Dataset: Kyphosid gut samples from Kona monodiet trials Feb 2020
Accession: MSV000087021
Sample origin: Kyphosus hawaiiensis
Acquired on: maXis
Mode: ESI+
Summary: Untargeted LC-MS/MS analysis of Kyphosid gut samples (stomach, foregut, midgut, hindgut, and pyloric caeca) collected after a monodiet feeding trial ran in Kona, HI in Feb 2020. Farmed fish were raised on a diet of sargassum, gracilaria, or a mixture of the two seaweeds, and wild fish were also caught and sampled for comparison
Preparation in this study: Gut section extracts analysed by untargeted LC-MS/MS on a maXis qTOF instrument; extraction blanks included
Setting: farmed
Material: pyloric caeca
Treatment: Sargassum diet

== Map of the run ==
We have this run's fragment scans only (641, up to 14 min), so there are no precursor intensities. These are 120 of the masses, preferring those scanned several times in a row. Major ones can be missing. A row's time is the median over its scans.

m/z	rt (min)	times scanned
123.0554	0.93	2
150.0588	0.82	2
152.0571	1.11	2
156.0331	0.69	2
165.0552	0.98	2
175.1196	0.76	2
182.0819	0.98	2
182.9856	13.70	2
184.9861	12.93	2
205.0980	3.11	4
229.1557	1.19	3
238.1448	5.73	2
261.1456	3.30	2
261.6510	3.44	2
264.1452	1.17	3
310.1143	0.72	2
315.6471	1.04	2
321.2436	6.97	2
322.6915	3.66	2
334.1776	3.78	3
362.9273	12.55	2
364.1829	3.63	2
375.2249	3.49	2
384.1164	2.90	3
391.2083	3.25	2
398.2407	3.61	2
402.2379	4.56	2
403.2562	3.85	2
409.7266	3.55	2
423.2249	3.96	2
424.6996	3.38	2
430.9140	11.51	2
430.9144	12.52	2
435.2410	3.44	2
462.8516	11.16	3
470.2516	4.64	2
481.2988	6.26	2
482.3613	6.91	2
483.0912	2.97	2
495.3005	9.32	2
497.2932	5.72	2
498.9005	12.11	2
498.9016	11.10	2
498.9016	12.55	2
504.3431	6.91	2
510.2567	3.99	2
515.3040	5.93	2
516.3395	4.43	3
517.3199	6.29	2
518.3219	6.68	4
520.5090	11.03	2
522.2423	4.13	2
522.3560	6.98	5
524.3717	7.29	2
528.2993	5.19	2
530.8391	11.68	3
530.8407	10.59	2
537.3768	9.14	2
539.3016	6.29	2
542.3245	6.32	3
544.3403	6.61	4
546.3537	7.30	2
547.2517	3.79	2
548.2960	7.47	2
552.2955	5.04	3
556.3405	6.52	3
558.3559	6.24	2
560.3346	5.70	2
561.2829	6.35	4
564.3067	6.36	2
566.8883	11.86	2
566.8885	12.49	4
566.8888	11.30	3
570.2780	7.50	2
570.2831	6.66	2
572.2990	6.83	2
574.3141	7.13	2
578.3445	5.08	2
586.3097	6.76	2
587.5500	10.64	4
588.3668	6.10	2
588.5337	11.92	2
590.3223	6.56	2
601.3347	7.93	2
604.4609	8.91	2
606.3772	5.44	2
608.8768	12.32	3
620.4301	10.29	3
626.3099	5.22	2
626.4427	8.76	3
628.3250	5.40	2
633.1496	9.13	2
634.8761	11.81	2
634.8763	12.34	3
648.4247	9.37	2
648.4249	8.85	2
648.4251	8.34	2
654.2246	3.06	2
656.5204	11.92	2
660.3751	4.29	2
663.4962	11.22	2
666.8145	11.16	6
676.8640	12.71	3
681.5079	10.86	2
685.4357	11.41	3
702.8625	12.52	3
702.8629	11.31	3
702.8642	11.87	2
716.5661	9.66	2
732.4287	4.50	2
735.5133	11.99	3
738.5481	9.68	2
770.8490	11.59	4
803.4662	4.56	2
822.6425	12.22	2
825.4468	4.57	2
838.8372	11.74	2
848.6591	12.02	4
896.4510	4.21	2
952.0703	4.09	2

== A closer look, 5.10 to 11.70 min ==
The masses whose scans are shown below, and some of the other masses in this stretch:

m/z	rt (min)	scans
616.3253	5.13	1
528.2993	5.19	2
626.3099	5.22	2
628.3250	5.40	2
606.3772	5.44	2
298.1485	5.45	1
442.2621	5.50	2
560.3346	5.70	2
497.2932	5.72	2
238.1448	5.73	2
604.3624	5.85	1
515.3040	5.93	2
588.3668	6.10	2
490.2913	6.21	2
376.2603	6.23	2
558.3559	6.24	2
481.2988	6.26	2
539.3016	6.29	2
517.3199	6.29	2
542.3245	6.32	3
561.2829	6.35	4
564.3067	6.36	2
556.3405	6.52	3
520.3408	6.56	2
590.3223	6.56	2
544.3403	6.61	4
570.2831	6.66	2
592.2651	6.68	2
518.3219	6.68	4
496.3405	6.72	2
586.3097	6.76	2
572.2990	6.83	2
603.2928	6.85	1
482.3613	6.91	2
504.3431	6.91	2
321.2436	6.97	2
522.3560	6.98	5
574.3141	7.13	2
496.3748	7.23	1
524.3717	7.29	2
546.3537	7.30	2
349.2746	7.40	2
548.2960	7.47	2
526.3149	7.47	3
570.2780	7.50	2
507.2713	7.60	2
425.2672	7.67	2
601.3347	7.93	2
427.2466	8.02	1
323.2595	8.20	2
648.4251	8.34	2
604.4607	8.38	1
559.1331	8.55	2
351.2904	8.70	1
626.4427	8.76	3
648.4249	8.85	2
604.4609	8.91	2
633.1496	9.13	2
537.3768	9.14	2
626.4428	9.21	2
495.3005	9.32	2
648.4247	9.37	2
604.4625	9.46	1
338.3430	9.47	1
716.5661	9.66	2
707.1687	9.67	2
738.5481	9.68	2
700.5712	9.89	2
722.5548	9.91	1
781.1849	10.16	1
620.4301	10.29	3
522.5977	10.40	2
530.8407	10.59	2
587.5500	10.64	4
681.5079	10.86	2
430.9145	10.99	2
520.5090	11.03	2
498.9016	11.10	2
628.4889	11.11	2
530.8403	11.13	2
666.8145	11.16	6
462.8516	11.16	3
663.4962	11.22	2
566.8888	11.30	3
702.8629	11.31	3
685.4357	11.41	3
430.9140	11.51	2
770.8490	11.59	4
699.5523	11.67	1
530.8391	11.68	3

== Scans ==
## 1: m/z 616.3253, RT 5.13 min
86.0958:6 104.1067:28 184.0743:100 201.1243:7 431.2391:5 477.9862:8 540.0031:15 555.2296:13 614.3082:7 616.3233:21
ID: Likely formula C30H50NO10P ([M+H]+, ion C30H51NO10P+). (p = 0.74).
Annotated peaks: m/z 86.0958 C5H12N+; m/z 104.1067 C5H14NO+; m/z 184.0743 C5H15NO4P+; m/z 431.2391 C18H40O9P+; m/z 616.3233 precursor

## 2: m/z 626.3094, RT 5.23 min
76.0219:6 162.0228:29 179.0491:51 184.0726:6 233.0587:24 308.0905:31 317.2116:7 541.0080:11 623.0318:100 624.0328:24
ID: Ion formula probably C30H48N3O9S+. Much of the strong signal is not assigned to this ion.

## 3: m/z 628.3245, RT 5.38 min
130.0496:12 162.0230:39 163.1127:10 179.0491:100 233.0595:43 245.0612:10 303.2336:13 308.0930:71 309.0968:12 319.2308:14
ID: By mass alone: 163.1127 C11H15O+, 130.0496 C5H8NO3+. No formula scored well. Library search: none. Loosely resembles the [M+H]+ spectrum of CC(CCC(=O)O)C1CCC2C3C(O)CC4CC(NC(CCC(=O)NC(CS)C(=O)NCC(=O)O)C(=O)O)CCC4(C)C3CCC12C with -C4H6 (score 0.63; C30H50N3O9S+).

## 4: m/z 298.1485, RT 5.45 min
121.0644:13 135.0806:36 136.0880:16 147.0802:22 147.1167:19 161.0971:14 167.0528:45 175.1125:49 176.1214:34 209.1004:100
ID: Ion formula probably C15H24NO3S+. (p = 0.86).
Annotated peaks: m/z 121.0644 C8H9O+; m/z 135.0806 C9H11O+; m/z 136.0880 C9H12O+•; m/z 147.0802 C10H11O+; m/z 147.1167 C11H15+; m/z 161.0971 C11H13O+; m/z 167.0528 C9H11OS+; m/z 175.1125 C12H15O+; m/z 209.1004 C12H17OS+

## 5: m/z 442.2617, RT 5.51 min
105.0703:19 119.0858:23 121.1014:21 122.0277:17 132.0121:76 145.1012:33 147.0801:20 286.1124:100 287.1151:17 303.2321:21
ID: Ion formula probably C23H40NO5S+. (p = 0.54).
Annotated peaks: m/z 105.0703 C8H9+; m/z 119.0858 C9H11+; m/z 121.1014 C9H13+; m/z 122.0277 C3H8NO2S+; m/z 132.0121 C4H6NO2S+; m/z 145.1012 C11H13+; m/z 147.0801 C10H11O+; m/z 286.1124 C13H20NO4S+; m/z 303.2321 C20H31O2+

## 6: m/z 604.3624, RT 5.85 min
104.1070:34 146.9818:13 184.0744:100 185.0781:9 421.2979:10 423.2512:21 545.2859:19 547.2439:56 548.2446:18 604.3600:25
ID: Ion formula probably C30H55NO9P+. (p = 0.78). Likely class: Glycerophospholipids.
Annotated peaks: m/z 104.1070 C5H14NO+; m/z 184.0744 C5H15NO4P+; m/z 545.2859 C27H46O9P+; m/z 604.3600 precursor

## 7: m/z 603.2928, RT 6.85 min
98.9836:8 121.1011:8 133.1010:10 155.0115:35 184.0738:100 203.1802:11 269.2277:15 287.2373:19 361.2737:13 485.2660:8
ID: By mass alone: 133.1010 C10H13+, 121.1011 C9H13+. Tentative formulas, best first: C29H48O11P+, score 0.21. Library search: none.

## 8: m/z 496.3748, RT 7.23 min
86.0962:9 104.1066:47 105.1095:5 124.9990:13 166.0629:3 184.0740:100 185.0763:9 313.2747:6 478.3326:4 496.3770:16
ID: Likely formula C25H54NO6P ([M+H]+, ion C25H55NO6P+). (p = 0.98). Likely class: Glycerophospholipids.
Annotated peaks: m/z 86.0962 C5H12N+; m/z 104.1066 C5H14NO+; m/z 124.9990 C2H6O4P+; m/z 184.0740 C5H15NO4P+; m/z 313.2747 C19H37O3+; m/z 496.3770 precursor

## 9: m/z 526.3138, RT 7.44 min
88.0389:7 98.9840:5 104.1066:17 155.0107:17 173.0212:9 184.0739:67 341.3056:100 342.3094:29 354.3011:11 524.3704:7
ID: Tentatively the lipid LPS 18:0 (C24H48NO9P, [M+H]+). (p = 0.58).
Annotated peaks: m/z 88.0389 C3H6NO2+; m/z 98.9840 H4O4P+; m/z 104.1066 C5H14NO+; m/z 155.0107 C3H8O5P+; m/z 173.0212 C3H10O6P+; m/z 184.0739 C5H15NO4P+; m/z 341.3056 C21H41O3+; m/z 354.3011 C21H40NO3+

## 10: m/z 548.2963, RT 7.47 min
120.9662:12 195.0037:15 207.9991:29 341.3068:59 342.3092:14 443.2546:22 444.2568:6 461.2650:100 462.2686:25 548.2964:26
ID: Comes out with scan 9, and the two masses fit one molecule, C24H48NO9P, as [M+H]+ there and [M+Na]+ here. Tentatively the lipid LPS 18:0 (C24H48NO9P, [M+Na]+). (p = 0.60).
Annotated peaks: m/z 195.0037 C3H9NaO6P+; m/z 207.9991 C3H8NNaO6P+; m/z 341.3068 C21H41O3+; m/z 548.2964 precursor

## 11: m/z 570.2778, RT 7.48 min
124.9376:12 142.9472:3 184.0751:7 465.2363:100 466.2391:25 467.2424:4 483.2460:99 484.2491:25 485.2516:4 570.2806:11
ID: Comes out with scan 9, and together they fit one molecule, C24H48NO9P, as [M+H]+ there and [M+2Na-H]+ here. Without that clue: Tentative formulas, best first: C25H50NO7P2S+, score 0.11. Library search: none.

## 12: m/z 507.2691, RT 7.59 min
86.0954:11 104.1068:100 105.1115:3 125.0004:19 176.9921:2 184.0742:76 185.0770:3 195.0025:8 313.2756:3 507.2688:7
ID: By mass alone: 104.1068 C5H14NO+, 86.0954 C5H12N+. Possible markers: 104.1068 (choline). Tentative formulas, best first: C24H40N2NaO8+, score 0.21. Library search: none.

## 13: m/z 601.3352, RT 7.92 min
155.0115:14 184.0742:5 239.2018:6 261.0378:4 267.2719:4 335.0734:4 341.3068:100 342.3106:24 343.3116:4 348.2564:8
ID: Probably LPI 18:0, C27H53O12P, as [M+H]+. (p = 0.76).
Annotated peaks: m/z 155.0115 C3H8O5P+; m/z 239.2018 C15H27O2+; m/z 341.3068 C21H41O3+

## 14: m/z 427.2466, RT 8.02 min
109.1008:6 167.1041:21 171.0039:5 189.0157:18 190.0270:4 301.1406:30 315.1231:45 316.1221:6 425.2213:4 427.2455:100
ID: Likely formula C24H36O5 ([M+Na]+, ion C24H36NaO5+). (p = 0.96). Likely class: Benzene and substituted derivatives.
Chance of each structure for C24H36O5 [M+Na]+: CCCCC(CC)COC(=O)c1ccccc1C(=O)OCC(CC)CCC(C)=O (in silico), p=8%; 2-O-octanoyl 1-O-octyl benzene-1,2-dicarboxylate, CCCCCCCCOC(=O)c1ccccc1C(=O)OC(=O)CCCCCCC, p=5%; not listed, p=87%
Annotated peaks: m/z 109.1008 C8H13+; m/z 167.1041 C8H16NaO2+; m/z 189.0157 C8H6NaO4+; m/z 301.1406 C16H22NaO4+; m/z 427.2455 precursor

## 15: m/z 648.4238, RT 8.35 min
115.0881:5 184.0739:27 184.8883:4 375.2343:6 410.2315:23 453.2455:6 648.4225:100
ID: Tentatively the lipid PC 25:1;O2 (C33H64NO10P, [M+H-H2O]+). (p = 0.61).
Annotated peaks: m/z 184.0739 C5H15NO4P+; m/z 410.2315 C18H37NO7P+; m/z 648.4225 precursor

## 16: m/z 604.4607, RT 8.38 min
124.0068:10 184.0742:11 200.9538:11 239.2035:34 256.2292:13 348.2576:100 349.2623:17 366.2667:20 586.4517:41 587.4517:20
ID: Tentatively CCCCCC=CCCCCCCC(O)C(=O)NC(CS(=O)(=O)O)C(O)CCCCCCCCCCCCCCC or a related isomer (C33H65NO6S, [M+H]+). (p = 0.52). Likely class: Fatty Acyls.
Chance of each structure for C33H65NO6S [M+H]+: CCCCCC=CCCCCCCC(O)C(=O)NC(CS(=O)(=O)O)C(O)CCCCCCCCCCCCCCC, p=10%; CC(C)CCCCCCCCCCCCC(O)C(CS(=O)(=O)O)NC(=O)C(=O)CCCCCCCCCCC(C)C, p=3%; not listed, p=87%
Annotated peaks: m/z 124.0068 C2H6NO3S+; m/z 348.2576 C18H38NO3S+; m/z 366.2667 C18H40NO4S+; m/z 586.4517 C33H64NO5S+

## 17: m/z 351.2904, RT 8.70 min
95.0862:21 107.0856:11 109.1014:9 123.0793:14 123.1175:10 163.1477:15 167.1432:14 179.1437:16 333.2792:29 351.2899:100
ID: Tentatively 3,4-Dimethyl-5-pentyl-2-furanundecanoic acid, CCCCCc1oc(CCCCCCCCCCC(=O)O)c(C)c1C or a related isomer (C22H38O3, [M+H]+). (p = 0.67).
Annotated peaks: m/z 95.0862 C7H11+; m/z 107.0856 C8H11+; m/z 109.1014 C8H13+; m/z 123.1175 C9H15+; m/z 163.1477 C12H19+; m/z 167.1432 C11H19O+; m/z 179.1437 C12H19O+; m/z 333.2792 C22H37O2+; m/z 351.2899 precursor

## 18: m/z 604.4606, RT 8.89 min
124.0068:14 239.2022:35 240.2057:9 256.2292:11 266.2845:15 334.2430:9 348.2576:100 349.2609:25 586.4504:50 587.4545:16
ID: Tentatively CCCCCC=CCCCCCCC(O)C(=O)NC(CS(=O)(=O)O)C(O)CCCCCCCCCCCCCCC or a related isomer (C33H65NO6S, [M+H]+). (p = 0.52). Likely class: Fatty Acyls.
Chance of each structure for C33H65NO6S [M+H]+: CCCCCC=CCCCCCCC(O)C(=O)NC(CS(=O)(=O)O)C(O)CCCCCCCCCCCCCCC, p=11%; CC(C)CCCCCCCCCCCCC(O)C(CS(=O)(=O)O)NC(=O)C(=O)CCCCCCCCCCC(C)C, p=3%; not listed, p=86%
Annotated peaks: m/z 124.0068 C2H6NO3S+; m/z 239.2022 C15H27O2+; m/z 266.2845 C18H36N+; m/z 334.2430 C17H36NO3S+; m/z 348.2576 C18H38NO3S+; m/z 586.4504 C33H64NO5S+

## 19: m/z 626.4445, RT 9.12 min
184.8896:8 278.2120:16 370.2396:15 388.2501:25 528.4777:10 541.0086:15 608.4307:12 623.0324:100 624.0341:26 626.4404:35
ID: The ion is C33H65NNaO6S+. This ion alone may not settle the call. Much of the strong signal is not assigned to this ion.

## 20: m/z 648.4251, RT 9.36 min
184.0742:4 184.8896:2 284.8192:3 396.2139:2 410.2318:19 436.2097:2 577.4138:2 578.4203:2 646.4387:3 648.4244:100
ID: Tentatively the lipid PC 25:1;O2 (C33H64NO10P, [M+H-H2O]+). (p = 0.61).
Annotated peaks: m/z 184.0742 C5H15NO4P+; m/z 396.2139 C17H35NO7P+; m/z 410.2318 C18H37NO7P+; m/z 436.2097 C19H35NO8P+; m/z 578.4203 C30H61NO7P+; m/z 648.4244 precursor

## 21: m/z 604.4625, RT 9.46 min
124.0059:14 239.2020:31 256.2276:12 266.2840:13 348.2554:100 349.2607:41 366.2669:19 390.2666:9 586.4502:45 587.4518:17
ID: Tentatively CCCCCC=CCCCCCCC(O)C(=O)NC(CS(=O)(=O)O)C(O)CCCCCCCCCCCCCCC or a related isomer (C33H65NO6S, [M+H]+). (p = 0.52). Likely class: Fatty Acyls.
Chance of each structure for C33H65NO6S [M+H]+: CCCCCC=CCCCCCCC(O)C(=O)NC(CS(=O)(=O)O)C(O)CCCCCCCCCCCCCCC, p=11%; CC(C)CCCCCCCCCCCCC(O)C(CS(=O)(=O)O)NC(=O)C(=O)CCCCCCCCCCC(C)C, p=3%; not listed, p=86%
Annotated peaks: m/z 124.0059 C2H6NO3S+; m/z 239.2020 C15H27O2+; m/z 256.2276 C15H30NO2+; m/z 266.2840 C18H36N+; m/z 348.2554 C18H38NO3S+; m/z 366.2669 C18H40NO4S+; m/z 390.2666 C20H40NO4S+; m/z 586.4502 C33H64NO5S+

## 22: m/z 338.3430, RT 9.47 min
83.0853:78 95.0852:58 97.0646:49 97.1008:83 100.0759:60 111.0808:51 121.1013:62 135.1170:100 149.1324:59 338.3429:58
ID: Likely formula C22H43NO ([M+H]+, ion C22H44NO+). (p = 0.97). Likely class: Fatty Acyls.
Annotated peaks: m/z 83.0853 C6H11+; m/z 95.0852 C7H11+; m/z 97.0646 C6H9O+; m/z 97.1008 C7H13+; m/z 100.0759 C5H10NO+; m/z 111.0808 C7H11O+; m/z 121.1013 C9H13+; m/z 135.1170 C10H15+; m/z 149.1324 C11H17+; m/z 338.3429 precursor

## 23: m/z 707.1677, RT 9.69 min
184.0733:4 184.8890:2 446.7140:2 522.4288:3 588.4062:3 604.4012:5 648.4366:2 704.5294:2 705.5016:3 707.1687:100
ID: Reads as siloxane background ion. A better scan would help confirm this. (p = 0.84)

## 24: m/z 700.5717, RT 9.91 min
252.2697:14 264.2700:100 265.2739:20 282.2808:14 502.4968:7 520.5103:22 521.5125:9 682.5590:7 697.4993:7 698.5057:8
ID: HexCer 18:1;O2/16:0, C40H77NO8, [M+H]+; hexosylceramide by its class-specific fragments.
Annotated peaks: m/z 252.2697 C17H34N+; m/z 264.2700 C18H34N+; m/z 282.2808 C18H36NO+; m/z 502.4968 C34H64NO+; m/z 520.5103 C34H66NO2+; m/z 682.5590 C40H76NO7+

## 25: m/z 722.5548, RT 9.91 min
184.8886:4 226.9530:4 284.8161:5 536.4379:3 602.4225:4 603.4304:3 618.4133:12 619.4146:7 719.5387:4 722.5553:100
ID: Comes out with scan 24, and the two masses fit one molecule, C40H77NO8, as [M+H]+ there and [M+Na]+ here. Going by this scan only: Ion formula probably C42H76NO8+. A better scan would help confirm this.

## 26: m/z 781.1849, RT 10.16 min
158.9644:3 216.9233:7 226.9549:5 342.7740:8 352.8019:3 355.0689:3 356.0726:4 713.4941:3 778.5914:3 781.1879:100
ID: Reads as siloxane background ion. A better scan would help confirm this. (p = 0.86)

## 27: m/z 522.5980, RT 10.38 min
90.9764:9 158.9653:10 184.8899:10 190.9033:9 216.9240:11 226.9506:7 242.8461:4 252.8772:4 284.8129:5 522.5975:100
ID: Reads as inorganic or metal-containing ion. (p = 0.80)

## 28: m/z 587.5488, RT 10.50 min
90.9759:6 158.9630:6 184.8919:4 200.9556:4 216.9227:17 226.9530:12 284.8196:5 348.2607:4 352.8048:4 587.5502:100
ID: Reads as inorganic or metal-containing ion. (p = 0.80)

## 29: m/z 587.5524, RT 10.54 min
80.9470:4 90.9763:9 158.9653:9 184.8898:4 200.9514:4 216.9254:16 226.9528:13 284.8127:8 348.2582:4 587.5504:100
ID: Reads as inorganic or metal-containing ion. (p = 0.80)

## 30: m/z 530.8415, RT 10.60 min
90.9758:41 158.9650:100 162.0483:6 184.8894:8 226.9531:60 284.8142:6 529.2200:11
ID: Likely salt cluster ion: C5H9O12Cl2Na7K+. (p = 0.85)

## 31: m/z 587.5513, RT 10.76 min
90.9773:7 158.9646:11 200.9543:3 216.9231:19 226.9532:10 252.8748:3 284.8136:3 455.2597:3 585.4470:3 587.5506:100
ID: Reads as inorganic or metal-containing ion. (p = 0.80)

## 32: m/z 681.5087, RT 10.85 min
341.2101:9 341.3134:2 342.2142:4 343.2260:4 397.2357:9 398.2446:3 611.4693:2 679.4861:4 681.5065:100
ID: Ion formula probably C41H70NaO6+.
Annotated peaks: m/z 397.2357 C23H34NaO4+; m/z 398.2446 C23H35NaO4+•; m/z 611.4693 C39H63O5+; m/z 681.5065 precursor

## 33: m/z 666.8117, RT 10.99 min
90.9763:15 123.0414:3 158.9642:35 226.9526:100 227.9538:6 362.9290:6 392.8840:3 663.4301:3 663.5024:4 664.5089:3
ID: Reads as inorganic or metal-containing ion. (p = 0.80)

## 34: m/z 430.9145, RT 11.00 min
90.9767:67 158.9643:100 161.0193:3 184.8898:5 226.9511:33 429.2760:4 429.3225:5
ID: Reads as salt cluster ion. (p = 0.84)

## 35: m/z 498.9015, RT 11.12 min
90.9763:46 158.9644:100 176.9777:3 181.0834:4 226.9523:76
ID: Reads as salt cluster ion. (p = 0.96)

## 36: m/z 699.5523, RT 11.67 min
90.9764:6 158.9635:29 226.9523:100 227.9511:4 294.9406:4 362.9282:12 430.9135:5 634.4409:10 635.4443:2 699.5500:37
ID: Reads as inorganic or metal-containing ion. (p = 0.80)

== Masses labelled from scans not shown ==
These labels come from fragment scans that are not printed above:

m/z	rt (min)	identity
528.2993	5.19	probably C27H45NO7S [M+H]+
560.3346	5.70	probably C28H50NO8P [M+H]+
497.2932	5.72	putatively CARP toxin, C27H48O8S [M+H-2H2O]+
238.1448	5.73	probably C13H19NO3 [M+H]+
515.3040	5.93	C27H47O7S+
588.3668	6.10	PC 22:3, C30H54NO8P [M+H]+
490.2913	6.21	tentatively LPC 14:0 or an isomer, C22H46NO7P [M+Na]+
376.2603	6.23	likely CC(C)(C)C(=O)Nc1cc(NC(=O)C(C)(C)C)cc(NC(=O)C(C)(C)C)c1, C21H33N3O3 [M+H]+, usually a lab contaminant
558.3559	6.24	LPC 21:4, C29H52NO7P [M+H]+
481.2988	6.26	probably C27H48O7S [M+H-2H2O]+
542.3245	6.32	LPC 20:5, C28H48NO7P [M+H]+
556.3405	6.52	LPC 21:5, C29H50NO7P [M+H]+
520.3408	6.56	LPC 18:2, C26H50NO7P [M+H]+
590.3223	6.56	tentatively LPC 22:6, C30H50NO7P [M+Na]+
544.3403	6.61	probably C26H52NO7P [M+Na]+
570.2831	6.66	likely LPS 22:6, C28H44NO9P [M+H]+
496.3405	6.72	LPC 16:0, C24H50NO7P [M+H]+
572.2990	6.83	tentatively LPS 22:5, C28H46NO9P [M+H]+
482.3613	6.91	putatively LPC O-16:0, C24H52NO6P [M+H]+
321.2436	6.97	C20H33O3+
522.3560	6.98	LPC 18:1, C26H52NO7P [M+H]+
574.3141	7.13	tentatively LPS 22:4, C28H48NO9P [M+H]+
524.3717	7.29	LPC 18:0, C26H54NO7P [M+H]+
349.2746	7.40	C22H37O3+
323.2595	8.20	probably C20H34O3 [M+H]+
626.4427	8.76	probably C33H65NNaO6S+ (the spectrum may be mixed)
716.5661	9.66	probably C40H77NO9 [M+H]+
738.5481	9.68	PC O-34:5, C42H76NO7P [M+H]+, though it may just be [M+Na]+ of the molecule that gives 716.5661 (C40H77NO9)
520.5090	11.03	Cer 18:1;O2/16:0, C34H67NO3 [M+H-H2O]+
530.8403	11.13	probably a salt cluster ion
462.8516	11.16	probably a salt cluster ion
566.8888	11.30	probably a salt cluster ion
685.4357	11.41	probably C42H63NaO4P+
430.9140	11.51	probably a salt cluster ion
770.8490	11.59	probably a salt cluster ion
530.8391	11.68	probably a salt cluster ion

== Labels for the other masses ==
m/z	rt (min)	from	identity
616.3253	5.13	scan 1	probably C30H50NO10P [M+H]+
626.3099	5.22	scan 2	tentatively C30H48N3O9S+ (the spectrum may be mixed)
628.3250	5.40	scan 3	unknown
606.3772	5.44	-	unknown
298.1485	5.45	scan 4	tentatively C15H24NO3S+
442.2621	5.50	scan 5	tentatively C23H40NO5S+
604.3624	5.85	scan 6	tentatively C30H55NO9P+
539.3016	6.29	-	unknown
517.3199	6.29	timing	probably [M+H]+ of the molecule that gives 481.2988 (C27H48O7S)
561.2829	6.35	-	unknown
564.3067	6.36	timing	probably [M+Na]+ of the molecule that gives 542.3245 (LPC 20:5)
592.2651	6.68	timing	probably [M+Na]+ of the molecule that gives 570.2831 (likely LPS 22:6)
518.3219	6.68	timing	probably [M+Na]+ of the molecule that gives 496.3405 (LPC 16:0)
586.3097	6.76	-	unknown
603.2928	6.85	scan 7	unknown
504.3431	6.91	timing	probably [M+Na]+ of the molecule that gives 482.3613 (putatively LPC O-16:0)
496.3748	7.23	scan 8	probably C25H54NO6P [M+H]+
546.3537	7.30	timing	probably [M+Na]+ of the molecule that gives 524.3717 (LPC 18:0)
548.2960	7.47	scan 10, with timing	probably [M+Na]+ of the molecule that gives 526.3149 (tentatively LPS 18:0)
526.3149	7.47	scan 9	tentatively LPS 18:0, C24H48NO9P [M+H]+
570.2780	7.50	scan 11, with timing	probably [M+2Na-H]+ of the molecule that gives 526.3149 (tentatively LPS 18:0)
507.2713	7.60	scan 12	unknown
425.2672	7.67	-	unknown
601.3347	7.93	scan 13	likely LPI 18:0, C27H53O12P [M+H]+
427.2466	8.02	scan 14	probably C24H36O5 [M+Na]+
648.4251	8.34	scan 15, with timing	tentatively PC 25:1;O2, C33H64NO10P [M+H-H2O]+, though it may just be [M+2Na-H]+ of the molecule that gives 604.4607 (C33H65NO6S)
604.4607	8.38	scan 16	tentatively CCCCCC=CCCCCCCC(O)C(=O)NC(CS(=O)(=O)O)C(O)CCCCCCCCCCCCCCC or an isomer, C33H65NO6S [M+H]+
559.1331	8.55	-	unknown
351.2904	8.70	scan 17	tentatively 3,4-Dimethyl-5-pentyl-2-furanundecanoic acid or an isomer, C22H38O3 [M+H]+
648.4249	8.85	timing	probably [M+2Na-H]+ of the molecule that gives 604.4609 (C33H65NO6S)
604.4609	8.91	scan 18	tentatively CCCCCC=CCCCCCCC(O)C(=O)NC(CS(=O)(=O)O)C(O)CCCCCCCCCCCCCCC or an isomer, C33H65NO6S [M+H]+
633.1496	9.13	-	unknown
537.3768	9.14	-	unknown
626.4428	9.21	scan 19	probably C33H65NNaO6S+ (the spectrum may be mixed)
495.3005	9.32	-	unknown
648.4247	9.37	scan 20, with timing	tentatively PC 25:1;O2, C33H64NO10P [M+H-H2O]+, though it may just be [M+2Na-H]+ of the molecule that gives 604.4625 (C33H65NO6S)
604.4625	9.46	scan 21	tentatively CCCCCC=CCCCCCCC(O)C(=O)NC(CS(=O)(=O)O)C(O)CCCCCCCCCCCCCCC or an isomer, C33H65NO6S [M+H]+
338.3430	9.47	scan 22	probably C22H43NO [M+H]+
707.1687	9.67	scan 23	probably a siloxane background ion
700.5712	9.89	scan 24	HexCer 18:1;O2/16:0, C40H77NO8 [M+H]+
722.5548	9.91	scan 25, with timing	tentatively C42H76NO8+, though it may just be [M+Na]+ of the molecule that gives 700.5712 (HexCer 18:1;O2/16:0)
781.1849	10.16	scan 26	probably a siloxane background ion
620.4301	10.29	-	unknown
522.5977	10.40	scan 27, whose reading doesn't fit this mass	unknown
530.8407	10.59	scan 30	probably a salt cluster ion
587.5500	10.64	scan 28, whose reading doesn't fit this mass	unknown
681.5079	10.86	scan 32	tentatively C41H70NaO6+
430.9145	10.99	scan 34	probably a salt cluster ion
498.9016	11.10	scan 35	probably a salt cluster ion
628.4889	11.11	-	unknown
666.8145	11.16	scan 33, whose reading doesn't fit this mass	unknown
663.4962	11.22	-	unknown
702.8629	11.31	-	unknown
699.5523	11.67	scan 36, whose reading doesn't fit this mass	unknown

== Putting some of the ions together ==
- At 6.26 min, 2 masses probably come from one molecule, C27H48O7S: 481.2988 [M+H-2H2O]+ and 517.3199 [M+H]+.
- At 6.32 min, 2 masses probably come from one molecule, LPC 20:5 (C28H48NO7P): 542.3245 [M+H]+ and 564.3067 [M+Na]+.
- At 6.66 min, 2 masses probably come from one molecule, likely LPS 22:6 (C28H44NO9P): 570.2831 [M+H]+ and 592.2651 [M+Na]+.
- At 6.72 min, 2 masses probably come from one molecule, LPC 16:0 (C24H50NO7P): 496.3405 [M+H]+ and 518.3219 [M+Na]+.
- At 6.91 min, 2 masses probably come from one molecule, putatively LPC O-16:0 (C24H52NO6P): 482.3613 [M+H]+ and 504.3431 [M+Na]+.
- At 7.29 min, 2 masses probably come from one molecule, LPC 18:0 (C26H54NO7P): 524.3717 [M+H]+ and 546.3537 [M+Na]+.
- At 7.47 min, 3 masses probably come from one molecule, tentatively LPS 18:0 (C24H48NO9P): 526.3149 [M+H]+, 548.2960 [M+Na]+ and 570.2780 [M+2Na-H]+.
- At 8.91 min, 2 masses probably come from one molecule, tentatively CCCCCC=CCCCCCCC(O)C(=O)NC(CS(=O)(=O)O)C(O)CCCCCCCCCCCCCCC or an isomer (C33H65NO6S): 604.4609 [M+H]+ and 648.4249 [M+2Na-H]+.